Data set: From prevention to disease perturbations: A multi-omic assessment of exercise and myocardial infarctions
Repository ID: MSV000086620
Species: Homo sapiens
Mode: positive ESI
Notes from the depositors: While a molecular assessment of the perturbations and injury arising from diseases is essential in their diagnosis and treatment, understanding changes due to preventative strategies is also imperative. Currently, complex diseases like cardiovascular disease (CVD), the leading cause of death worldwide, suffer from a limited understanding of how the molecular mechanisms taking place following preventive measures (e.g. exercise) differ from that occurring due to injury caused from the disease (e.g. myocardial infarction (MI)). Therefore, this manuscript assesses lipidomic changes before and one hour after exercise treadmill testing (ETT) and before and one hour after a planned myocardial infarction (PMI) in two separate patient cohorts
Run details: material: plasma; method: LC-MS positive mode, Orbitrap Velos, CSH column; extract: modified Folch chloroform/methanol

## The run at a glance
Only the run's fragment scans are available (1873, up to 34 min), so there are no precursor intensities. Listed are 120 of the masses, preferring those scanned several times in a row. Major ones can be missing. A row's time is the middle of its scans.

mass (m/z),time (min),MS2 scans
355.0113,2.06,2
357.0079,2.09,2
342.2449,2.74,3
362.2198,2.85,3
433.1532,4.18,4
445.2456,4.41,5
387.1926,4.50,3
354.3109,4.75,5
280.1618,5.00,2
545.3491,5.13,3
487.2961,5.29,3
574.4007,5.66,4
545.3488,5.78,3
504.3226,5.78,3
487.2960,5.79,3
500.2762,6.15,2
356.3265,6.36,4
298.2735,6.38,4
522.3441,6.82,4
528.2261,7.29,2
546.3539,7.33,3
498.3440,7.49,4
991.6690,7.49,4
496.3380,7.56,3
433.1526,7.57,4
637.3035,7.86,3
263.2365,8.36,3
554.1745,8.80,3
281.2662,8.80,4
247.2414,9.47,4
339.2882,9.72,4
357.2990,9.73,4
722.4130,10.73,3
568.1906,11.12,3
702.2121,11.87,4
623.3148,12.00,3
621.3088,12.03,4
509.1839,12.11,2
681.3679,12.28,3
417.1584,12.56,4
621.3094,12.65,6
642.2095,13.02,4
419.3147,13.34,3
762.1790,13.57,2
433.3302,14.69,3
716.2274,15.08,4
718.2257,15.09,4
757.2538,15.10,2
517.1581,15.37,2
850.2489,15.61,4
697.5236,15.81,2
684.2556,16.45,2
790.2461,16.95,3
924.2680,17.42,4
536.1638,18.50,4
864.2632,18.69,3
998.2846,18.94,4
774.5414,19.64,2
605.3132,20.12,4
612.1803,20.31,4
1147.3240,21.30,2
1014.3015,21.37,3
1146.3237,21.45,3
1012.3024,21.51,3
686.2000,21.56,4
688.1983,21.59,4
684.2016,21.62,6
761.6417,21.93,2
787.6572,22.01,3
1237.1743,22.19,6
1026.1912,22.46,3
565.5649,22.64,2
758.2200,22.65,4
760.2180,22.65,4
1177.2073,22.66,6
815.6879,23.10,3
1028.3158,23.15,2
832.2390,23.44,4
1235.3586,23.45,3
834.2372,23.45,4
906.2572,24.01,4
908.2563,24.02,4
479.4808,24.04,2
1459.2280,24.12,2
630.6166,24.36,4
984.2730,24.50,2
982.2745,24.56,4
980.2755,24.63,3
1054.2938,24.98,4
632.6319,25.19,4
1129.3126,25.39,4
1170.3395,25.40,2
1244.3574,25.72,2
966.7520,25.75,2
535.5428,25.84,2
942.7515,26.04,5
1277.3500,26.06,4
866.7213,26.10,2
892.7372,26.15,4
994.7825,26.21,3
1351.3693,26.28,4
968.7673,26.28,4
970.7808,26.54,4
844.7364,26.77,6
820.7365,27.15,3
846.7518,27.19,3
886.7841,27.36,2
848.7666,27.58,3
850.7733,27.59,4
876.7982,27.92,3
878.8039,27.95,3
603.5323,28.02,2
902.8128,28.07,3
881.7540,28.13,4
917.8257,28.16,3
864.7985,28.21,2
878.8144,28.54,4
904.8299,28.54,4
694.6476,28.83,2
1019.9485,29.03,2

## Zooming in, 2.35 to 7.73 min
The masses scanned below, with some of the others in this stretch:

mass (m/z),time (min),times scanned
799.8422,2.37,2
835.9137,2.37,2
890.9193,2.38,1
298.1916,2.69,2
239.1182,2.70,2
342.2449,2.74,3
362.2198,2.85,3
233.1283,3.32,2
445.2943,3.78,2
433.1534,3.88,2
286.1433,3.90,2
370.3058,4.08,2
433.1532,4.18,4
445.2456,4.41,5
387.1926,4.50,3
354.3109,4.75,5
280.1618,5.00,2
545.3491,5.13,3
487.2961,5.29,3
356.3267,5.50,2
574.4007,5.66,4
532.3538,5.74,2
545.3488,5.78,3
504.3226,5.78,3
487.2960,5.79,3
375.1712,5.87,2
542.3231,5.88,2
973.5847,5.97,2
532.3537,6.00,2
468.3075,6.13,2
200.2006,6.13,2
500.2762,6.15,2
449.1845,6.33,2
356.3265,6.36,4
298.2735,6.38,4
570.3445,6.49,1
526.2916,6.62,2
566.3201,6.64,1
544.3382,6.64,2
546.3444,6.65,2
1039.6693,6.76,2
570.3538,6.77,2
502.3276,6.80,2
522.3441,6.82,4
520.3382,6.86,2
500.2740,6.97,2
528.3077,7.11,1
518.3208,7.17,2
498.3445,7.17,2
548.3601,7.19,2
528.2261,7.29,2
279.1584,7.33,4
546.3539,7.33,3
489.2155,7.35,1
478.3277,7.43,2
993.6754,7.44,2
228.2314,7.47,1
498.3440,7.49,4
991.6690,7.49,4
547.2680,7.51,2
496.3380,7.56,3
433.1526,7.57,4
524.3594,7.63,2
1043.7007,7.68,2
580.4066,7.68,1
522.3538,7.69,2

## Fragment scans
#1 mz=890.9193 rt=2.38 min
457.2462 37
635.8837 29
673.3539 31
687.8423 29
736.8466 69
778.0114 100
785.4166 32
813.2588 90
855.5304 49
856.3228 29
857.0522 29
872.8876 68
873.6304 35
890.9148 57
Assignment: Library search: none. No formula scored well. Mass differences fit C8H13NO5 to 687.8423.

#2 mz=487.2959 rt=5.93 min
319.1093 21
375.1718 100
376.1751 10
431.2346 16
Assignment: Tentatively CC(C)(C)c1cc2c(c(C(C)(C)C)c1)OP(=O)(O)Oc1c(cc(C(C)(C)C)cc1C(C)(C)C)C2 (C29H43O4P, [M+H]+). Confidence 0.53. Class: Organic phosphoric acids and derivatives.
Structure candidates for C29H43O4P [M+H]+, most likely first: CC(C)(C)c1cc2c(c(C(C)(C)C)c1)OP(=O)(O)Oc1c(cc(C(C)(C)C)cc1C(C)(C)C)C2 (0.53); CC(C)(C)c1ccc2c(C(C)(C)C)c1Cc1c(C(C)(C)C)ccc(c1C(C)(C)C)OP(=O)(O)O2 (0.04); COP1(=O)Oc2c(cc(C(C)(C)C)cc2C(C)(C)C)-c2cc(C(C)(C)C)cc(C(C)(C)C)c2O1 (0.04); CC(C)(C)c1cc2c(c(C(C)(C)C)c1)Cc1c(cc(C(C)(C)C)cc1C(C)(C)C)OP(=O)(O)O2 (0.04); something else (0.35)
Fragment ions: 319.1093 = C17H20O4P+; 375.1718 = C21H28O4P+; 431.2346 = C25H36O4P+ (C4H8 lost)

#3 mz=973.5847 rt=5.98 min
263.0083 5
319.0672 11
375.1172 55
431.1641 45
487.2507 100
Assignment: Ion formula probably C58H87O8P2+. A better scan would help confirm this. Confidence 0.82.
Fragment ions: 263.0083 = C5H13O8P2+; 431.1641 = C30H23O3+; 487.2507 = C28H41O3P2+

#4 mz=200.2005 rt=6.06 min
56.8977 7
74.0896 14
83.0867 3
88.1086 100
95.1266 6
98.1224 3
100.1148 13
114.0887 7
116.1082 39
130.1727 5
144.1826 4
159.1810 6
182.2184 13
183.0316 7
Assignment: Ion formula probably C12H26NO+. Much of the strong signal is not assigned to this ion.

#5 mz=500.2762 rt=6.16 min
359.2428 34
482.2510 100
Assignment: Ion formula probably C28H34N7O2+. Much of the strong signal is not assigned to this ion.

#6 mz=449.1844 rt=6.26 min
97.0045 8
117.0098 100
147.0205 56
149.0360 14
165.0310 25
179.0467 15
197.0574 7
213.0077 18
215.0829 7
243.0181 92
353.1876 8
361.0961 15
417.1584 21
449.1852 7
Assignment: Ion formula probably C20H35O7P2+. Confidence 0.58.
Fragment ions: 97.0045 = CH6O3P+; 147.0205 = C5H8O3P+; 149.0360 = C5H10O3P+; 165.0310 = C5H10O4P+; 179.0467 = C6H12O4P+; 213.0077 = C5H11O5P2+; 215.0829 = C10H16O3P+; 243.0181 = C6H13O6P2+; 353.1876 = C19H30O4P+ (CH5O3P lost); 361.0961 = C15H23O6P2+ (C5H12O lost); 417.1584 = C19H31O6P2+ (CH4O lost); 449.1852 = precursor

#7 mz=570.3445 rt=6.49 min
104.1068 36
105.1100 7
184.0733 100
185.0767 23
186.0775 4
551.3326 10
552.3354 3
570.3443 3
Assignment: A weak lead: LPC 22:6, C30H50NO7P, [M+H]+. What was isolated is the M+2 isotope of that ion. Confidence 0.57.

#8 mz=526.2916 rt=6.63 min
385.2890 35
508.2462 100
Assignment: Ion formula C27H45NO7P+; adduct and structure open. A better scan would help confirm this. Much of the strong signal is not assigned to this ion.

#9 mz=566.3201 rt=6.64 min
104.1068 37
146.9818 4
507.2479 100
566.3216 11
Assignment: Probably LPC 20:4, C28H50NO7P, as [M+Na]+. Confidence 0.89.
Fragment ions: 104.1068 = C5H14NO+; 146.9818 = C2H5NaO4P+; 507.2479 = C25H41NaO7P+ (C3H9N lost); 566.3216 = precursor

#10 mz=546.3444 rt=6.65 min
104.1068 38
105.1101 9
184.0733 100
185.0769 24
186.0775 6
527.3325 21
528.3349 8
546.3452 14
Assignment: A weak lead: LPC 20:4, C28H50NO7P, [M+H]+. What was isolated is the M+2 isotope of that ion. Confidence 0.64.

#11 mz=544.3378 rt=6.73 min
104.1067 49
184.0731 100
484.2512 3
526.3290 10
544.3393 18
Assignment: Comes out with scan 9, and the two masses fit one molecule, C28H50NO7P, as [M+Na]+ there and [M+H]+ here. lysophosphatidylcholine; LPC 20:4; C28H50NO7P; [M+H]+.
Fragment ions: 104.1067 = C5H14NO+; 184.0731 = C5H15NO4P+; 526.3290 = C28H49NO6P+ (H2O lost); 544.3393 = precursor

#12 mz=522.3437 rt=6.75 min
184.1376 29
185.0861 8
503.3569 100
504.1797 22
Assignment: Ion formula probably C26H51NO7P+. What was isolated is the M+2 isotope of that ion.

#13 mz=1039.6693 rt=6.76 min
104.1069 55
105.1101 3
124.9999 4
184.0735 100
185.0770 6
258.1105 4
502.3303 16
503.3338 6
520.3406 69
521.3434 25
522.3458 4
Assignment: Ion formula probably C52H101N2O14P2+. Confidence 0.84. Class: Glycerophospholipids.
Fragment ions: 104.1069 = C5H14NO+; 124.9999 = C2H6O4P+; 184.0735 = C5H15NO4P+

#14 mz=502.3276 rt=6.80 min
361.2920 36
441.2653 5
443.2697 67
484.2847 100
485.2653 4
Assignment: Ion formula probably C26H49NO6P+. A better scan would help confirm this.

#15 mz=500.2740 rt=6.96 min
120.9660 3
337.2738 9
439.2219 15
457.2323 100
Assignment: A weak lead: LPE 18:2, C23H44NO7P, [M+Na]+. Confidence 0.53.
Fragment ions: 337.2738 = C21H37O3+; 439.2219 = C21H37NaO6P+ (C2H7NO lost); 457.2323 = C21H39NaO7P+ (C2H5N lost)

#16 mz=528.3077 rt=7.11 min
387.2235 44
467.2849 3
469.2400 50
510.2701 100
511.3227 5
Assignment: Ion formula C27H47NO7P+; adduct and structure open. A better scan would help confirm this.

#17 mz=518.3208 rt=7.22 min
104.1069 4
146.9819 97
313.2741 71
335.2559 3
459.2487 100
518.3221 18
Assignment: A weak lead: LPC 16:0, C24H50NO7P, [M+Na]+. Confidence 0.64.
Fragment ions: 146.9819 = C2H5NaO4P+; 313.2741 = C19H37O3+; 459.2487 = C21H41NaO7P+ (C3H9N lost); 518.3221 = precursor

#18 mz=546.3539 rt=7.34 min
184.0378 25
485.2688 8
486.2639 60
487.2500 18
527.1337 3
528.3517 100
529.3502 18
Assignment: Ion formula probably C28H53NO7P+. A better scan would help confirm this. Much of the strong signal is not assigned to this ion.

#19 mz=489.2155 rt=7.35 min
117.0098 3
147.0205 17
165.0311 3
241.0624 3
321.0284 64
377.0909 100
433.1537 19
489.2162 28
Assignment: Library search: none. Candidate ion formulas, none certain: C23H39O7P2+ 0.39. Mass differences fit C4H8 to 433.1537.

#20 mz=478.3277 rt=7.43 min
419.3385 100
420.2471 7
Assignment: Ion formula C24H49NO6P+; adduct and structure open. A better scan would help confirm this.

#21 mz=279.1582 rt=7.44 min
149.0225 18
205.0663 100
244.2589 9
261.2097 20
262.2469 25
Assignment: C16H23O4+; most likely C16H22O4 as [M+H]+. No structure assigned. Much of the strong signal is not assigned to this ion.

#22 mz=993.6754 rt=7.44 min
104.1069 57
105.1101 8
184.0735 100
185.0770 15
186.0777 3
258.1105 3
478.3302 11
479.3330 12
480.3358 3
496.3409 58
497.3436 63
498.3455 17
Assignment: Ion formula probably C48H101N2O14P2+. What was isolated is the M+2 isotope of that ion. Confidence 0.86.

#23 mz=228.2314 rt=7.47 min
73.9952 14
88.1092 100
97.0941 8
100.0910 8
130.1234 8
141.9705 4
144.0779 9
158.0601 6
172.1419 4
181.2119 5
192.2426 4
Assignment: Ion formula probably C14H30NO+. A better scan would help confirm this.

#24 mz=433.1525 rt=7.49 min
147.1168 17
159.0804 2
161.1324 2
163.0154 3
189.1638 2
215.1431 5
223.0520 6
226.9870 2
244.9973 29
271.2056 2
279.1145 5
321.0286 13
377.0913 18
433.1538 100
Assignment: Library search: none. Candidate ion formulas, none certain: C19H31O7P2+ 0.27. Mass differences fit C4H8 to 377.0913. Small ions: 161.1324 C12H17+, 147.1168 C11H15+.

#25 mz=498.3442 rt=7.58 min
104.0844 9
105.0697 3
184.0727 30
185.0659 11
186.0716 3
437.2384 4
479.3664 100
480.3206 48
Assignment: Ion formula probably C24H51NO7P+. What was isolated is the M+2 isotope of that ion.

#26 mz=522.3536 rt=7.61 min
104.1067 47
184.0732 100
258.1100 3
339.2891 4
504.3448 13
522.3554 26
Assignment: Fragments are those of a lysophosphatidylcholine. Mass fits LPC 18:1, C26H52NO7P, as [M+H]+.
Fragment ions: 104.1067 = C5H14NO+; 184.0732 = C5H15NO4P+; 504.3448 = C26H51NO6P+ (H2O lost); 522.3554 = precursor

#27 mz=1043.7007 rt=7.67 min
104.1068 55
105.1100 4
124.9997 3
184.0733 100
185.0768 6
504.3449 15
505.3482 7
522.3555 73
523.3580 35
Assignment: Appears at about the same time as scan 26, and the two masses fit one molecule, C26H52NO7P, as [M+H]+ there and [2M+H]+ here. That would make the ion C52H105N2O14P2+.
Fragment ions: 104.1068 = C5H14NO+; 184.0733 = C5H15NO4P+

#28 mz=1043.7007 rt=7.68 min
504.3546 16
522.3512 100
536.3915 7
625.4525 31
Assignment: Elutes with scan 26, and together they fit one molecule, C26H52NO7P, as [M+H]+ there and [2M+H]+ here. The ion is then C52H105N2O14P2+.

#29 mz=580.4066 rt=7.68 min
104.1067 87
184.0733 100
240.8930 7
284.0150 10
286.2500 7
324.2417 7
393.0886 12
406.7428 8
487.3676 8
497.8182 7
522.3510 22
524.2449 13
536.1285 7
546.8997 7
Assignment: Ion formula probably C28H59N3O7P+. A better scan would help confirm this. Confidence 0.72.
Fragment ions: 104.1067 = C5H14NO+; 184.0733 = C5H15NO4P+; 324.2417 = C14H35N3O3P+; 487.3676 = C26H52N2O4P+ (C2H7NO3 lost)

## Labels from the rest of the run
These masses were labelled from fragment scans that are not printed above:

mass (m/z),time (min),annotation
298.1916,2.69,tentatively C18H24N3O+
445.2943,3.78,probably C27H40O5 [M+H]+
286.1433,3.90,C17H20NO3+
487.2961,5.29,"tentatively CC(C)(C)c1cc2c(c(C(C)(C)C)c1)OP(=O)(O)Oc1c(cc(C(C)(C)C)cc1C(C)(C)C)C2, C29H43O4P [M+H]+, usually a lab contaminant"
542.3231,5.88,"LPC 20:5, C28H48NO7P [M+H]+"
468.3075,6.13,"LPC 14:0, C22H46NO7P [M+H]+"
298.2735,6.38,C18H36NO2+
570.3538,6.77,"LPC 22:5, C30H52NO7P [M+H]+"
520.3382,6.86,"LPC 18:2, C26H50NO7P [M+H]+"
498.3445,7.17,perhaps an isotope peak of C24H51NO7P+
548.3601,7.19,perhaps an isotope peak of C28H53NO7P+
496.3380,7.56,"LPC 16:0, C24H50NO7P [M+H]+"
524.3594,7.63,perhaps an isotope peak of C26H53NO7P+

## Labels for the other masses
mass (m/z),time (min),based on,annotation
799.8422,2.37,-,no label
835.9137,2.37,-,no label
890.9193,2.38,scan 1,no label
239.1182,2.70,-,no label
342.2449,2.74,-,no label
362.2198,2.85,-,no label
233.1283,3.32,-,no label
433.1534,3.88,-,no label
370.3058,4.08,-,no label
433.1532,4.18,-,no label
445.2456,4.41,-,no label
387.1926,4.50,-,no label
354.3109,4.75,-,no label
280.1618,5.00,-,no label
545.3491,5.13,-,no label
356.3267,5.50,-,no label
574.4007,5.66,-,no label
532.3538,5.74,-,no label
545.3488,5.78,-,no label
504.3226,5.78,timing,"probably [M+NH4]+ of the molecule that gives 487.2960 (C29H43O4P), usually a lab contaminant"
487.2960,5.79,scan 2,"tentatively CC(C)(C)c1cc2c(c(C(C)(C)C)c1)OP(=O)(O)Oc1c(cc(C(C)(C)C)cc1C(C)(C)C)C2, C29H43O4P [M+H]+, usually a lab contaminant"
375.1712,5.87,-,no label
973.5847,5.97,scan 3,tentatively C58H87O8P2+
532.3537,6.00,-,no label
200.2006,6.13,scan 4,tentatively C12H26NO+ (the spectrum may be mixed)
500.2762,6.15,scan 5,tentatively C28H34N7O2+ (the spectrum may be mixed)
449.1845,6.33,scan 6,tentatively C20H35O7P2+
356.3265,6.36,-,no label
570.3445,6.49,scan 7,perhaps an isotope peak of C30H51NO7P+
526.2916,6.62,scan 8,probably C27H45NO7P+ (the spectrum may be mixed)
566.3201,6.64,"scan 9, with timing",probably [M+Na]+ of the molecule that gives 544.3382 (LPC 20:4)
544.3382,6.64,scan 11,"LPC 20:4, C28H50NO7P [M+H]+"
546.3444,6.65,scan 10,perhaps an isotope peak of C28H51NO7P+
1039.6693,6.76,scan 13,tentatively C52H101N2O14P2+
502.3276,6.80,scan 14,tentatively C26H49NO6P+
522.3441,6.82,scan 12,perhaps an isotope peak of C26H51NO7P+
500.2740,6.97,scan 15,"tentatively LPE 18:2, C23H44NO7P [M+Na]+"
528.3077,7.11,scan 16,probably C27H47NO7P+
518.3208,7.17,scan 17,"tentatively LPC 16:0, C24H50NO7P [M+Na]+"
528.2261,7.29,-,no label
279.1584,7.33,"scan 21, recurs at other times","probably C16H22O4 [M+H]+ (the spectrum may be mixed) (perhaps background, or a peak's tail)"
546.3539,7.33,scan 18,tentatively C28H53NO7P+ (the spectrum may be mixed)
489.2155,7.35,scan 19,no label
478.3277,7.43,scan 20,probably C24H49NO6P+
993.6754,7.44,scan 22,perhaps an isotope peak of C48H101N2O14P2+
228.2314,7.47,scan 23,tentatively C14H30NO+
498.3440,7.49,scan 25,perhaps an isotope peak of C24H51NO7P+
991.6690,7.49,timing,probably [2M+H]+ of the molecule that gives 496.3380 (LPC 16:0)
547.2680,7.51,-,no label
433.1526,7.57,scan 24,no label
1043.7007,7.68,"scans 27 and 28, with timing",probably [2M+H]+ of the molecule that gives 522.3538 (LPC 18:1)
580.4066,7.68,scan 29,tentatively C28H59N3O7P+
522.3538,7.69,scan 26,"LPC 18:1, C26H52NO7P [M+H]+"

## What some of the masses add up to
- At 5.79 min, 2 masses probably come from one molecule, tentatively CC(C)(C)c1cc2c(c(C(C)(C)C)c1)OP(=O)(O)Oc1c(cc(C(C)(C)C)cc1C(C)(C)C)C2 (C29H43O4P), usually a lab contaminant: 487.2960 [M+H]+ and 504.3226 [M+NH4]+.
- At 6.64 min, 2 masses probably come from one molecule, LPC 20:4 (C28H50NO7P): 544.3382 [M+H]+ and 566.3201 [M+Na]+.
- At 7.56 min, 2 masses probably come from one molecule, LPC 16:0 (C24H50NO7P): 496.3380 [M+H]+ and 991.6690 [2M+H]+.
- At 7.69 min, 2 masses probably come from one molecule, LPC 18:1 (C26H52NO7P): 522.3538 [M+H]+ and 1043.7007 [2M+H]+.